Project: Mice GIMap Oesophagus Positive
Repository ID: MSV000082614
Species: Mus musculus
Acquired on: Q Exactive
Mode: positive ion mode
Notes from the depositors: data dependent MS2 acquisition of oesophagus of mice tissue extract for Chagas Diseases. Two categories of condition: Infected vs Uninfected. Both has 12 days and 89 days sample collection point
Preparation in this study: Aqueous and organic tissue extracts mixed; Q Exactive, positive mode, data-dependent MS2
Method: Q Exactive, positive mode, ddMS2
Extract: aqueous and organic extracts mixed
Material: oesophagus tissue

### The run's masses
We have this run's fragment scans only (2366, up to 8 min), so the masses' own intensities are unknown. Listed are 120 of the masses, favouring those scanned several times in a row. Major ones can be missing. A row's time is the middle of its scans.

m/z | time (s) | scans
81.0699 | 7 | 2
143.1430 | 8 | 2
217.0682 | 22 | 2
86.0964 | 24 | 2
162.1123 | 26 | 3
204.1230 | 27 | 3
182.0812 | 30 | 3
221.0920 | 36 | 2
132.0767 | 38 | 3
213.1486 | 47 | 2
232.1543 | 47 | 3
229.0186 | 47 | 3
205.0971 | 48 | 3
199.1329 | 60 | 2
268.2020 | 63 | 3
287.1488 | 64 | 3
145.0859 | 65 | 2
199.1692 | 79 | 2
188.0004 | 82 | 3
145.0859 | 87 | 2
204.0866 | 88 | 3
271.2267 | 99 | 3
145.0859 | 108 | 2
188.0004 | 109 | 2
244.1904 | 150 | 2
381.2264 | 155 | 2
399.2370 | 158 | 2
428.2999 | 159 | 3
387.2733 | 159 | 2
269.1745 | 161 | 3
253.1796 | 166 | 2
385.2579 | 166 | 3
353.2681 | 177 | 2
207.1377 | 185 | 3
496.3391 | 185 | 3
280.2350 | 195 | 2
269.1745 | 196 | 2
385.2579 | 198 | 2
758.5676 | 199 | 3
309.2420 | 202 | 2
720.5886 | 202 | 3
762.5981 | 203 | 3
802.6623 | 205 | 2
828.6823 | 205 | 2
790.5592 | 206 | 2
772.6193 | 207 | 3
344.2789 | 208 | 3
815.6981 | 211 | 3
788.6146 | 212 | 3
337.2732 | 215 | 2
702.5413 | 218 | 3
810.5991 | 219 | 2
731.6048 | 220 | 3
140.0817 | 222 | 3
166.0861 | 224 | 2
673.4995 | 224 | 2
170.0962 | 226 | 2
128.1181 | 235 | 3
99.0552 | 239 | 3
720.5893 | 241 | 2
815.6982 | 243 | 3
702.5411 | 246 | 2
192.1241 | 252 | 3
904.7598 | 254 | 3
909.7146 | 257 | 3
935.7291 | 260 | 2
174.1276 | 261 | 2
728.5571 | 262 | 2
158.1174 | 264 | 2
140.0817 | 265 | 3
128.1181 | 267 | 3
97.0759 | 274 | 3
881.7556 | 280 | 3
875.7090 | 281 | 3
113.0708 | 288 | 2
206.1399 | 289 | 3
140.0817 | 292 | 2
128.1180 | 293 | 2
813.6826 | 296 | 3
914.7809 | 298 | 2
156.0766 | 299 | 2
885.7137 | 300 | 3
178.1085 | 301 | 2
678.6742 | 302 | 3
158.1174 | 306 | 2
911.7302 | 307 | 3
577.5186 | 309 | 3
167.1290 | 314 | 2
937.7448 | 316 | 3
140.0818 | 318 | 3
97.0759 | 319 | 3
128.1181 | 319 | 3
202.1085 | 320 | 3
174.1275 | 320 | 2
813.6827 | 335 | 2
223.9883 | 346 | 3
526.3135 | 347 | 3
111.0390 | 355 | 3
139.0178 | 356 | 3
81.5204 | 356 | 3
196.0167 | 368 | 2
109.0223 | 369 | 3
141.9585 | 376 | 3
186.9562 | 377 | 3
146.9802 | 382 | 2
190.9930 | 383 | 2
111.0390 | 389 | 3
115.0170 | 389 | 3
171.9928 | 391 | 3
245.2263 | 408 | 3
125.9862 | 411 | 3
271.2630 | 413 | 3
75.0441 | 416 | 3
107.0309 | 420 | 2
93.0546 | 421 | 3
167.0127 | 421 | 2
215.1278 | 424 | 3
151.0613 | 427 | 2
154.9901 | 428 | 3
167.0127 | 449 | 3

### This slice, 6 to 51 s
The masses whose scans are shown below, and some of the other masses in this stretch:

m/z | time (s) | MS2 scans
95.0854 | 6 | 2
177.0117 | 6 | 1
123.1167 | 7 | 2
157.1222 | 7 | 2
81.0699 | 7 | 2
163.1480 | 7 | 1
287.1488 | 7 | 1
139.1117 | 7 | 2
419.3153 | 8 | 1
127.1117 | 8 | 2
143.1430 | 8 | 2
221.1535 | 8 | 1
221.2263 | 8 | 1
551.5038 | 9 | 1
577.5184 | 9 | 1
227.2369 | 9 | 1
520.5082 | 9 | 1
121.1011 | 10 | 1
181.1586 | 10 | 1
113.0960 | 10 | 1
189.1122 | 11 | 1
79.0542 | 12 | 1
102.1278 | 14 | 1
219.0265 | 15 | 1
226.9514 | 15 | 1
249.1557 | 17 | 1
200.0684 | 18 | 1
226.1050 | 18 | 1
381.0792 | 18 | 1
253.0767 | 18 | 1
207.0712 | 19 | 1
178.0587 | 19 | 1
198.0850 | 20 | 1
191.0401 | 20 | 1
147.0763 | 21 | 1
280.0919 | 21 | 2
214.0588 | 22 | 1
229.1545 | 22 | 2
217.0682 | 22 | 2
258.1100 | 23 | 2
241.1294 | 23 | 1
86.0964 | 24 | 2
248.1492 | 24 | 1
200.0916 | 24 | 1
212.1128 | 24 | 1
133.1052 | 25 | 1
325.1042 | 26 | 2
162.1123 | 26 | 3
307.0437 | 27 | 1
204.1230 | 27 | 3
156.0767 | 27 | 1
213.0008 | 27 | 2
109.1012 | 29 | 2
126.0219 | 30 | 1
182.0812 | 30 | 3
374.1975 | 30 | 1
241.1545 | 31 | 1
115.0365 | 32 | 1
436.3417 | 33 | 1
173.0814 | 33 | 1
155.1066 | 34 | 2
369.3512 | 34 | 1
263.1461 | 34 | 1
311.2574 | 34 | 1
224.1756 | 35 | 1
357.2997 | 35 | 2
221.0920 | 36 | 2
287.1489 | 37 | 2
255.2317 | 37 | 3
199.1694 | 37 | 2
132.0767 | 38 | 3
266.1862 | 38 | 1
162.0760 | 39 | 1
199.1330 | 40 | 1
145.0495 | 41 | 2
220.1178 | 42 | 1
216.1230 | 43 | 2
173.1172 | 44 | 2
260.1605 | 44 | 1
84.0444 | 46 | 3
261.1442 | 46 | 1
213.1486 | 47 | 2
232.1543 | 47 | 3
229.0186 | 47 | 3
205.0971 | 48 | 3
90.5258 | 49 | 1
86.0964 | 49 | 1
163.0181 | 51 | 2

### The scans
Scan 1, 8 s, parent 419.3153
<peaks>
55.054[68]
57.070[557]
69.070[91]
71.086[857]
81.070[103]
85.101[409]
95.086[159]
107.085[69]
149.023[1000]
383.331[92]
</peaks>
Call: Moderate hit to Diisononyl phthalate, CC(C)CCCCCCOC(=O)c1ccccc1C(=O)OCCCCCCC(C)C; C26H42O4 as [M+H]+. The formula is firmer than the structure.
Annotated peaks:
  149.023 C8H5O3+
  85.101 C6H13+
  71.086 C5H11+
  57.070 C4H9+

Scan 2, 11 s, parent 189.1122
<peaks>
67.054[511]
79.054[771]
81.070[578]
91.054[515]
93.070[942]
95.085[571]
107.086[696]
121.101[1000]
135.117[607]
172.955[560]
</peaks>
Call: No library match. Formula candidates: C9H17O4+, score 0.43. Small ions: 135.117 C10H15+, 95.085 C7H11+, 81.070 C6H9+, 67.054 C5H7+.

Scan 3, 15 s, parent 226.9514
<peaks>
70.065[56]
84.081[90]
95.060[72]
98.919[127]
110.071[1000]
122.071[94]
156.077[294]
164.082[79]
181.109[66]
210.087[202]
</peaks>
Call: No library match. No formula scored well.

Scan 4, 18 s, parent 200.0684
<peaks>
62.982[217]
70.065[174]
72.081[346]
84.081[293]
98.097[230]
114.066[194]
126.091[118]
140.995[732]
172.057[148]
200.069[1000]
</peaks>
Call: Best ion formula, uncertain: C7H15KNO3+. This ion alone may not settle the call.
Annotated peaks:
  200.069 precursor
  140.995 C4H6KO3+
  126.091 C7H12NO+
  98.097 C6H12N+
  84.081 C5H10N+
  72.081 C4H10N+
  70.065 C4H8N+

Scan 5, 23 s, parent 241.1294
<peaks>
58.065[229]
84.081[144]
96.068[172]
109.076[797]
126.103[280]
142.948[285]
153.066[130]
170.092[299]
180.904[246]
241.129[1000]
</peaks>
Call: [M+H]+ of C10H16N4O3, probably Anserine, Cn1cncc1CC(NC(=O)CCN)C(=O)O.
Annotated peaks:
  241.129 precursor
  170.092 C7H12N3O2+
  153.066 C7H9N2O2+
  126.103 C6H12N3+
  109.076 C6H9N2+
  84.081 C5H10N+
  58.065 C3H8N+
Ranked candidates for C10H16N4O3 [M+H]+:
  Anserine, Cn1cncc1CC(NC(=O)CCN)C(=O)O 0.84
  none of these 0.16

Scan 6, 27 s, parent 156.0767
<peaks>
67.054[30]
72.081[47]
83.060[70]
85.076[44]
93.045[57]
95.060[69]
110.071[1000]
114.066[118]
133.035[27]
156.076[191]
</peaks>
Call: [M+H]+ of C6H9N3O2. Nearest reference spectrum histidine, NC(Cc1cnc[nH]1)C(=O)O; the fit is partial, so an isomer is as likely.
Annotated peaks:
  156.076 precursor
  110.071 C5H8N3+
  95.060 C5H7N2+
  93.045 C5H5N2+
  83.060 C4H7N2+

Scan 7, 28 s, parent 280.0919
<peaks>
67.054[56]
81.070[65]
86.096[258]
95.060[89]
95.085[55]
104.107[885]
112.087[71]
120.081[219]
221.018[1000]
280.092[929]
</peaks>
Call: C8H20NO6P, [M+Na]+: Glycero-3-phosphocholine or an isomer (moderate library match). C[N+](C)(C)CCOP(=O)([O-])OCC(O)CO.
Annotated peaks:
  280.092 precursor
  221.018 C5H11NaO6P+
  104.107 C5H14NO+
  86.096 C5H12N+

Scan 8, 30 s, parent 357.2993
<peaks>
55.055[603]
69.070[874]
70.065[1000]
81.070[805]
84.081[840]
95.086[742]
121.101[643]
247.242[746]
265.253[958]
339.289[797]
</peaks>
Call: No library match. No formula scored well. Losses from the precursor: H2O to 339.289. Small ions: 95.086 C7H11+, 84.081 C5H10N+, 81.070 C6H9+, 70.065 C4H8N+, 69.070 C5H9+, 55.055 C4H7+.

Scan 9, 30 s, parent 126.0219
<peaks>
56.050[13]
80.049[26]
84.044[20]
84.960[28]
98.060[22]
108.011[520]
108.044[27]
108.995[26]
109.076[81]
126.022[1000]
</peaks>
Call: Best structure, with high confidence: Taurine, NCCS(=O)(=O)O (C2H7NO3S, [M+H]+).
Annotated peaks:
  126.022 precursor
  108.995 C2H5O3S+
  108.011 C2H6NO2S+
Ranked candidates for C2H7NO3S [M+H]+:
  Taurine, NCCS(=O)(=O)O 0.97
  none of these 0.03

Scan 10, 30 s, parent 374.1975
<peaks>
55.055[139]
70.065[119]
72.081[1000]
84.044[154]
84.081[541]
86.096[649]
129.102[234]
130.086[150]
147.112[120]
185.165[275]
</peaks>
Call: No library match. No formula scored well. Small ions: 130.086 C6H12NO2+, 129.102 C6H13N2O+, 86.096 C5H12N+, 84.081 C5H10N+, 84.044 C4H6NO+, 72.081 C4H10N+, 70.065 C4H8N+, 55.055 C4H7+.

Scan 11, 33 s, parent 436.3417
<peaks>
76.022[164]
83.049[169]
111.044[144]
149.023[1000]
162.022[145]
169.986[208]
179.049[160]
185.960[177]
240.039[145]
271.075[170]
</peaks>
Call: Ion formula C26H46NO4+; adduct and structure open.
Annotated peaks:
  149.023 C8H5O3+
  111.044 C6H7O2+
  83.049 C5H7O+

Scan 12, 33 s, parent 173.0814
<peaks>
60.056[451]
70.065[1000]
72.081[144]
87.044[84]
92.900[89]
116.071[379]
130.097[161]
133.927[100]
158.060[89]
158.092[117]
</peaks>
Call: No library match. No formula scored well. Small ions: 87.044 C4H7O2+, 70.065 C4H8N+.

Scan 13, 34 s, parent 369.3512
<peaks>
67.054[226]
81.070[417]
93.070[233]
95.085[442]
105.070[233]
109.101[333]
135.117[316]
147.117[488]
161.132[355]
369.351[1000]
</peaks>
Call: Ion formula C27H45+; adduct and structure open.
Annotated peaks:
  369.351 precursor
  161.132 C12H17+
  147.117 C11H15+
  135.117 C10H15+
  109.101 C8H13+
  105.070 C8H9+
  95.085 C7H11+
  93.070 C7H9+
  81.070 C6H9+
  67.054 C5H7+

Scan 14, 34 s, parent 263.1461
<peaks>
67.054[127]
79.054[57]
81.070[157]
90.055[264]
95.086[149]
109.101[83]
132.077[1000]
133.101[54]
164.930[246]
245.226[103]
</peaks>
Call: Ion formula C8H19N6O4+; adduct and structure open. Class: Carboxylic acids and derivatives.
Annotated peaks:
  132.077 C4H10N3O2+
  90.055 C3H8NO2+

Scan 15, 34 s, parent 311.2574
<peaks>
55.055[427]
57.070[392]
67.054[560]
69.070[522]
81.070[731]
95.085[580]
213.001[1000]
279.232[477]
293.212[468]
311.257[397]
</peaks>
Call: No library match. No formula scored well. Losses from the precursor: CH4O to 279.232. Small ions: 95.085 C7H11+, 81.070 C6H9+, 69.070 C5H9+, 67.054 C5H7+, 57.070 C4H9+, 55.055 C4H7+.

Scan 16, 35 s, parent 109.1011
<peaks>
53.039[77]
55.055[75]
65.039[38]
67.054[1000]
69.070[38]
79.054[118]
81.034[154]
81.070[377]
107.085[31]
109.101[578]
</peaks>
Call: Ion formula C8H13+; adduct and structure open.
Annotated peaks:
  109.101 precursor
  81.070 C6H9+
  79.054 C6H7+
  67.054 C5H7+
  55.055 C4H7+
  53.039 C4H5+

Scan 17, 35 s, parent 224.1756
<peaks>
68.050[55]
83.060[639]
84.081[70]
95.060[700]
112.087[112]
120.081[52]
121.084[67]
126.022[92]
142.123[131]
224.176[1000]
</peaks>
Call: Likely formula C12H21N3O ([M+H]+, ion C12H22N3O+).
Annotated peaks:
  224.176 precursor
  142.123 C8H16NO+
  120.081 C8H10N+
  112.087 C5H10N3+
  95.060 C5H7N2+
  84.081 C5H10N+
  83.060 C4H7N2+
  68.050 C4H6N+

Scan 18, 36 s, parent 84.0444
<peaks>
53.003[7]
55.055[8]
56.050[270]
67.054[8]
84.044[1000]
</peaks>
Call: Ion formula C4H6NO+; adduct and structure open. Possibly formed in the source.
Annotated peaks:
  84.044 precursor
  56.050 C3H6N+

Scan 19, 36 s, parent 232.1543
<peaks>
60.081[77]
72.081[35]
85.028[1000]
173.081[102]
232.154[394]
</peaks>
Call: CAR 4:0, C11H22NO4, [M]+ (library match).
Annotated peaks:
  232.154 precursor
  173.081 C8H13O4+
  85.028 C4H5O2+
  60.081 C3H10N+

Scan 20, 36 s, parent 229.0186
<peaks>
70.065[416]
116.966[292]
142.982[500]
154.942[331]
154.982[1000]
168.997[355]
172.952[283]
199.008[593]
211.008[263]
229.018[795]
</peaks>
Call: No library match. No formula scored well. Losses from the precursor: H2O to 211.008, CH2O to 199.008, C2H4O2 to 168.997.

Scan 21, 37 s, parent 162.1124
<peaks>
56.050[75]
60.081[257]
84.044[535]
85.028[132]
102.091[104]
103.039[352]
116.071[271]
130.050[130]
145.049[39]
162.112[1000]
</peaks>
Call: Ion formula C7H16NO3+; adduct and structure open.
Annotated peaks:
  162.112 precursor
  116.071 C5H10NO2+
  103.039 C4H7O3+
  102.091 C5H12NO+
  85.028 C4H5O2+
  84.044 C4H6NO+
  60.081 C3H10N+
  56.050 C3H6N+

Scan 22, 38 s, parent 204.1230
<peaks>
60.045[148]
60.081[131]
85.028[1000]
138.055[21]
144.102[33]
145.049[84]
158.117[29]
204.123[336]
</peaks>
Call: Ion formula C9H18NO4+; adduct and structure open.
Annotated peaks:
  204.123 precursor
  145.049 C6H9O4+
  85.028 C4H5O2+
  60.081 C3H10N+
  60.045 C2H6NO+

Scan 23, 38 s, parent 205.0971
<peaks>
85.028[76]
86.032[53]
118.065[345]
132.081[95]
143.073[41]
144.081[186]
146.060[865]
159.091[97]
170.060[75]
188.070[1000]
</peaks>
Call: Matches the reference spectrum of Tryptophan. Formula C11H12N2O2, ion [M+H]+, structure NC(Cc1c[nH]c2ccccc12)C(=O)O.
Annotated peaks:
  188.070 C11H10NO2+
  170.060 C11H8NO+
  159.091 C10H11N2+ tryptophan immonium
  146.060 C9H8NO+
  144.081 C10H10N+
  132.081 C9H10N+
  118.065 C8H8N+

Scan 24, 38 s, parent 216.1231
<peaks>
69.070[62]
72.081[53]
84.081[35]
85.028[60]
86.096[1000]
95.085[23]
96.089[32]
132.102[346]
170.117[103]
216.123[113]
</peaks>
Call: Likely formula C10H17NO4 ([M+H]+, ion C10H18NO4+).
Annotated peaks:
  216.123 precursor
  170.117 C9H16NO2+
  132.102 C6H14NO2+
  86.096 C5H12N+
  85.028 C4H5O2+
  72.081 C4H10N+
  69.070 C5H9+
Ranked candidates for C10H17NO4 [M+H]+:
  4-methyl-2-(4-oxobutanoylamino)pentanoic acid, CC(C)CC(NC(=O)CCC=O)C(=O)O 0.26
  CCC(C)C(NC(=O)CCC=O)C(=O)O (in silico) 0.11
  none of these 0.63

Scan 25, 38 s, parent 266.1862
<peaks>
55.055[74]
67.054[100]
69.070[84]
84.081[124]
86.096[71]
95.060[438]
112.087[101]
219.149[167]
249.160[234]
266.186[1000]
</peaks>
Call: Best ion formula, uncertain: C14H24N3O2+.
Annotated peaks:
  266.186 precursor
  249.160 C14H21N2O2+
  219.149 C13H19N2O+
  112.087 C5H10N3+
  95.060 C5H7N2+
  86.096 C5H12N+
  84.081 C5H10N+
  69.070 C5H9+
  67.054 C5H7+
  55.055 C4H7+

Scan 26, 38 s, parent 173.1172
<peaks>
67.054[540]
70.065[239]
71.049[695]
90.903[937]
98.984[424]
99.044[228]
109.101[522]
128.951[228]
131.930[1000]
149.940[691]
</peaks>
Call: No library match. No formula scored well. Losses from the precursor: CH2O2 + H2O to 109.101. Small ions: 109.101 C8H13+, 99.044 C5H7O2+, 71.049 C4H7O+, 67.054 C5H7+.

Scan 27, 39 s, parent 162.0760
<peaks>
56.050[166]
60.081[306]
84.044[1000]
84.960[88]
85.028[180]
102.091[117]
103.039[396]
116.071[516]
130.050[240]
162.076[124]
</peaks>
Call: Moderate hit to Glutamic acid gamma methyl ester, COC(=O)CCC(N)C(=O)O; C6H11NO4 as [M+H]+. The formula is firmer than the structure.
Annotated peaks:
  162.076 precursor
  130.050 C5H8NO3+
  116.071 C5H10NO2+
  103.039 C4H7O3+
  85.028 C4H5O2+
  84.044 C4H6NO+
  56.050 C3H6N+

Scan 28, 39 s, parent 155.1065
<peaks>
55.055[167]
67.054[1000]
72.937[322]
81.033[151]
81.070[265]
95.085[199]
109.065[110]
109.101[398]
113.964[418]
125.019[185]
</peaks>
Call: Likely formula C9H14O2 ([M+H]+, ion C9H15O2+).
Annotated peaks:
  109.101 C8H13+
  109.065 C7H9O+
  95.085 C7H11+
  81.070 C6H9+
  81.033 C5H5O+
  67.054 C5H7+
  55.055 C4H7+
Ranked candidates for C9H14O2 [M+H]+:
  2-nonen-4-olide, CCCCCC1C=CC(=O)O1 0.12
  none of these 0.88

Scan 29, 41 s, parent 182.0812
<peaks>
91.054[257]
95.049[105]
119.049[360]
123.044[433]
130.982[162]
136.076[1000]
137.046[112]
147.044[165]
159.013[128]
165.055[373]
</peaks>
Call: Ion formula C9H12NO3+; adduct and structure open. Class: Carboxylic acids and derivatives.
Annotated peaks:
  165.055 C9H9O3+
  147.044 C9H7O2+
  136.076 C8H10NO+
  123.044 C7H7O2+
  119.049 C8H7O+
  95.049 C6H7O+
  91.054 C7H7+

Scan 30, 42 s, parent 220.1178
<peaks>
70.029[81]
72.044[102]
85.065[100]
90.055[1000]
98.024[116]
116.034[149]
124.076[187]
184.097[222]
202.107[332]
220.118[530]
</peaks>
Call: [M+H]+ of pantothenic acid (C9H17NO5); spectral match. CC(C)(CO)C(O)C(=O)NCCC(=O)O.
Annotated peaks:
  220.118 precursor
  202.107 C9H16NO4+
  184.097 C9H14NO3+
  124.076 C7H10NO+
  116.034 C4H6NO3+
  98.024 C4H4NO2+
  90.055 C3H8NO2+
  85.065 C5H9O+
  72.044 C3H6NO+
  70.029 C3H4NO+

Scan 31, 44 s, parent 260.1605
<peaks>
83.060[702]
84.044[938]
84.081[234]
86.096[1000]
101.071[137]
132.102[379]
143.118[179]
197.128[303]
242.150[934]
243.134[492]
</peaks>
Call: Likely formula C11H21N3O4 ([M+H]+, ion C11H22N3O4+).
Annotated peaks:
  243.134 C11H19N2O4+
  242.150 C11H20N3O3+
  197.128 C10H17N2O2+
  143.118 C7H15N2O+
  132.102 C6H14NO2+
  101.071 C4H9N2O+
  86.096 C5H12N+
  84.081 C5H10N+
  84.044 C4H6NO+
  83.060 C4H7N2+
Ranked candidates for C11H21N3O4 [M+H]+:
  Gln-Ile, CCC(C)C(NC(=O)C(N)CCC(N)=O)C(=O)O 0.13
  Gln-Leu, CC(C)CC(NC(=O)C(N)CCC(N)=O)C(=O)O 0.04
  none of these 0.83

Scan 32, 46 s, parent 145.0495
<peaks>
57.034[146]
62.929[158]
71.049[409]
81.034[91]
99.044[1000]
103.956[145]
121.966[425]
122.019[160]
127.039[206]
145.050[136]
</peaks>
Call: Ion formula C6H9O4+; adduct and structure open. Possibly formed in the source.
Annotated peaks:
  145.050 precursor
  127.039 C6H7O3+
  99.044 C5H7O2+
  81.034 C5H5O+
  71.049 C4H7O+
  57.034 C3H5O+

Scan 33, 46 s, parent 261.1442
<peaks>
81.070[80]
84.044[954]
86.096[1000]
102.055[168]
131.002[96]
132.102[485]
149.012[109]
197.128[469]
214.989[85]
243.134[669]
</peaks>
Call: Likely formula C11H20N2O5 ([M+H]+, ion C11H21N2O5+).
Annotated peaks:
  243.134 C11H19N2O4+
  197.128 C10H17N2O2+
  132.102 C6H14NO2+
  102.055 C4H8NO2+
  86.096 C5H12N+
  84.044 C4H6NO+
  81.070 C6H9+
Ranked candidates for C11H20N2O5 [M+H]+:
  glutamylisoleucine, CCC(C)C(NC(=O)C(N)CCC(=O)O)C(=O)O 0.10
  Glu-Leu, CC(C)CC(NC(=O)C(N)CCC(=O)O)C(=O)O 0.07
  none of these 0.83

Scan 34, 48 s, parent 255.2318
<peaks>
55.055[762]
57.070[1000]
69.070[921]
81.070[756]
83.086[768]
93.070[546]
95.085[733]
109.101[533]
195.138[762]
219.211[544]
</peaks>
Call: Ion formula C16H31O2+; adduct and structure open.
Annotated peaks:
  219.211 C16H27+
  109.101 C8H13+
  95.085 C7H11+
  93.070 C7H9+
  83.086 C6H11+
  81.070 C6H9+
  69.070 C5H9+
  57.070 C4H9+
  55.055 C4H7+

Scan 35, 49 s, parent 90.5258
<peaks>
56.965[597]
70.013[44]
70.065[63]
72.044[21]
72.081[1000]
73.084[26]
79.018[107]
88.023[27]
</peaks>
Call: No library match. No formula scored well.

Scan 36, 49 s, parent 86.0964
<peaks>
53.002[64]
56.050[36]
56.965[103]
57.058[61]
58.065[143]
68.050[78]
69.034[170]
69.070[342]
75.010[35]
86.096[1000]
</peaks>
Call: Likely formula C5H11N ([M+H]+, ion C5H12N+).
Annotated peaks:
  86.096 precursor
  69.070 C5H9+
  58.065 C3H8N+
  56.050 C3H6N+
Ranked candidates for C5H11N [M+H]+:
  pentan-2-imine, CCCC(C)=N 0.09
  Piperidine, C1CCNCC1 0.06
  2-methylbutan-1-imine, CCC(C)C=N 0.03
  none of these 0.82

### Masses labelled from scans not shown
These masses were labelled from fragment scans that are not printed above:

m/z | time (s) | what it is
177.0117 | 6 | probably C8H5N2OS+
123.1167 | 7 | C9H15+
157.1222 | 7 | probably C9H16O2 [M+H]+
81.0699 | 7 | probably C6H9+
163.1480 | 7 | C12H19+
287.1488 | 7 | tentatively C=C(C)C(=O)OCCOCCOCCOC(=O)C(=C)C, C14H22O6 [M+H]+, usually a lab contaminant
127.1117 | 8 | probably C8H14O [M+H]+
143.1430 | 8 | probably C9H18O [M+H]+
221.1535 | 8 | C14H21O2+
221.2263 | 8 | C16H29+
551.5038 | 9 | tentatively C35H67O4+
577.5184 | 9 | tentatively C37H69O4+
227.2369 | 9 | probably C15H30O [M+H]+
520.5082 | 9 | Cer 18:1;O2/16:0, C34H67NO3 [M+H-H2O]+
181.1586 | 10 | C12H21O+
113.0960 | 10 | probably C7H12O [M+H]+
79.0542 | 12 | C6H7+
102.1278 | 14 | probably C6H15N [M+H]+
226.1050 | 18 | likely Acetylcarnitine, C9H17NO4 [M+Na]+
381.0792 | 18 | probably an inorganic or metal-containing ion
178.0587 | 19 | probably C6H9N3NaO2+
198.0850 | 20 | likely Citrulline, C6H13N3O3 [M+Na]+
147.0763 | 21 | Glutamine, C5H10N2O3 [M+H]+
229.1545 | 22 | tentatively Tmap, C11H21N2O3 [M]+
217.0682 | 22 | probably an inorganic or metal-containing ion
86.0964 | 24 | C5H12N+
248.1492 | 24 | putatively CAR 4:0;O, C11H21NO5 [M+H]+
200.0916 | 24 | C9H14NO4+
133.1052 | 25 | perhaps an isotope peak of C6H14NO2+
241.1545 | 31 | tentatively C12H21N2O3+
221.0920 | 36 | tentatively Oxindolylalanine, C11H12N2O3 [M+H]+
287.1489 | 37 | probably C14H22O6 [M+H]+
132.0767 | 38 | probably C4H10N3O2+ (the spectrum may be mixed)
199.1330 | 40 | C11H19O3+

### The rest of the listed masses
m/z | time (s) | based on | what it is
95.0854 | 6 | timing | probably [M+H-H2O]+ of the molecule that gives 113.0960 (C7H12O)
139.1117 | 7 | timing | probably [M+H-H2O]+ of the molecule that gives 157.1222 (C9H16O2)
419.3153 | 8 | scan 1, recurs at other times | tentatively Diisononyl phthalate or an isomer, C26H42O4 [M+H]+, usually a lab contaminant (perhaps background, or a peak's tail)
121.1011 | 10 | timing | probably [M+H-2H2O]+ of the molecule that gives 157.1222 (C9H16O2)
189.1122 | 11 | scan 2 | unknown
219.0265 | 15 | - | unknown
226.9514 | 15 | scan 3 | unknown
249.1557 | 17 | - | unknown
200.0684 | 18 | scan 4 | tentatively C7H15KNO3+
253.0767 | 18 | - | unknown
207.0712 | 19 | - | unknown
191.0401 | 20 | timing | probably [M+2Na-H]+ of the molecule that gives 147.0763 (Glutamine)
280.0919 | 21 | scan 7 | tentatively Glycero-3-phosphocholine or an isomer, C8H20NO6P [M+Na]+
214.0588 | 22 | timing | probably [M+K]+ of the molecule that gives 198.0850 (likely Citrulline)
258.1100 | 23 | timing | probably [M+H]+ of the molecule that gives 280.0919 (tentatively Glycero-3-phosphocholine or an isomer)
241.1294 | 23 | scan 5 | likely Anserine, C10H16N4O3 [M+H]+
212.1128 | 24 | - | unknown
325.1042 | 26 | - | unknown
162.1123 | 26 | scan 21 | C7H16NO3+
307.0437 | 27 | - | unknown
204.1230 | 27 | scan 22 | C9H18NO4+
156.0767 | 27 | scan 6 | tentatively histidine or an isomer, C6H9N3O2 [M+H]+
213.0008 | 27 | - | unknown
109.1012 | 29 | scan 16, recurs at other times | C8H13+ (perhaps background, or a peak's tail)
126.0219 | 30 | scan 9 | Taurine, C2H7NO3S [M+H]+
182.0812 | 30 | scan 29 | C9H12NO3+
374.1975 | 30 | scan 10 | unknown
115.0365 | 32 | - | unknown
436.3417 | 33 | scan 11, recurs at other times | C26H46NO4+ (perhaps background, or a peak's tail)
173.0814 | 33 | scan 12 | unknown
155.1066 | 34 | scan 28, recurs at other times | probably C9H14O2 [M+H]+ (perhaps background, or a peak's tail)
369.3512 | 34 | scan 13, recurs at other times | C27H45+ (perhaps background, or a peak's tail)
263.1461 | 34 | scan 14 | C8H19N6O4+
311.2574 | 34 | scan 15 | unknown
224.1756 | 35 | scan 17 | probably C12H21N3O [M+H]+
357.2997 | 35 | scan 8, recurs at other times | unknown (perhaps background, or a peak's tail)
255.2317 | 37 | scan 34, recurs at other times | C16H31O2+ (perhaps background, or a peak's tail)
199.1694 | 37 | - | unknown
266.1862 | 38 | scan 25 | tentatively C14H24N3O2+
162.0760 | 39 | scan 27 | tentatively Glutamic acid gamma methyl ester or an isomer, C6H11NO4 [M+H]+
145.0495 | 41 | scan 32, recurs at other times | C6H9O4+ (perhaps background, or a peak's tail)
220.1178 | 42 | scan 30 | putatively pantothenic acid, C9H17NO5 [M+H]+
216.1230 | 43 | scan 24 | probably C10H17NO4 [M+H]+
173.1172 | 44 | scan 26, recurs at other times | unknown (perhaps background, or a peak's tail)
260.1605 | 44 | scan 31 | probably C11H21N3O4 [M+H]+
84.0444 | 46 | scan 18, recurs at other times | C4H6NO+ (perhaps background, or a peak's tail)
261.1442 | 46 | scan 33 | probably C11H20N2O5 [M+H]+
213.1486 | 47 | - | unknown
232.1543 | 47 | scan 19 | putatively CAR 4:0, C11H22NO4 [M]+
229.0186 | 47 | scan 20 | unknown
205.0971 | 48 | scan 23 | putatively Tryptophan, C11H12N2O2 [M+H]+
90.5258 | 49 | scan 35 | unknown
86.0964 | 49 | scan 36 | probably C5H11N [M+H]+
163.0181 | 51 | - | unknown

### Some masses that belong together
- At 7 s, 3 masses probably come from one molecule, C9H16O2: 157.1222 [M+H]+, 139.1117 [M+H-H2O]+ and 121.1011 [M+H-2H2O]+.
- At 10 s, 2 masses probably come from one molecule, C7H12O: 113.0960 [M+H]+ and 95.0854 [M+H-H2O]+.
- At 20 s, 2 masses probably come from one molecule, likely Citrulline (C6H13N3O3): 198.0850 [M+Na]+ and 214.0588 [M+K]+.
- At 21 s, 2 masses probably come from one molecule, Glutamine (C5H10N2O3): 147.0763 [M+H]+ and 191.0401 [M+2Na-H]+.
- At 21 s, 2 masses probably come from one molecule, tentatively Glycero-3-phosphocholine or an isomer (C8H20NO6P): 280.0919 [M+Na]+ and 258.1100 [M+H]+.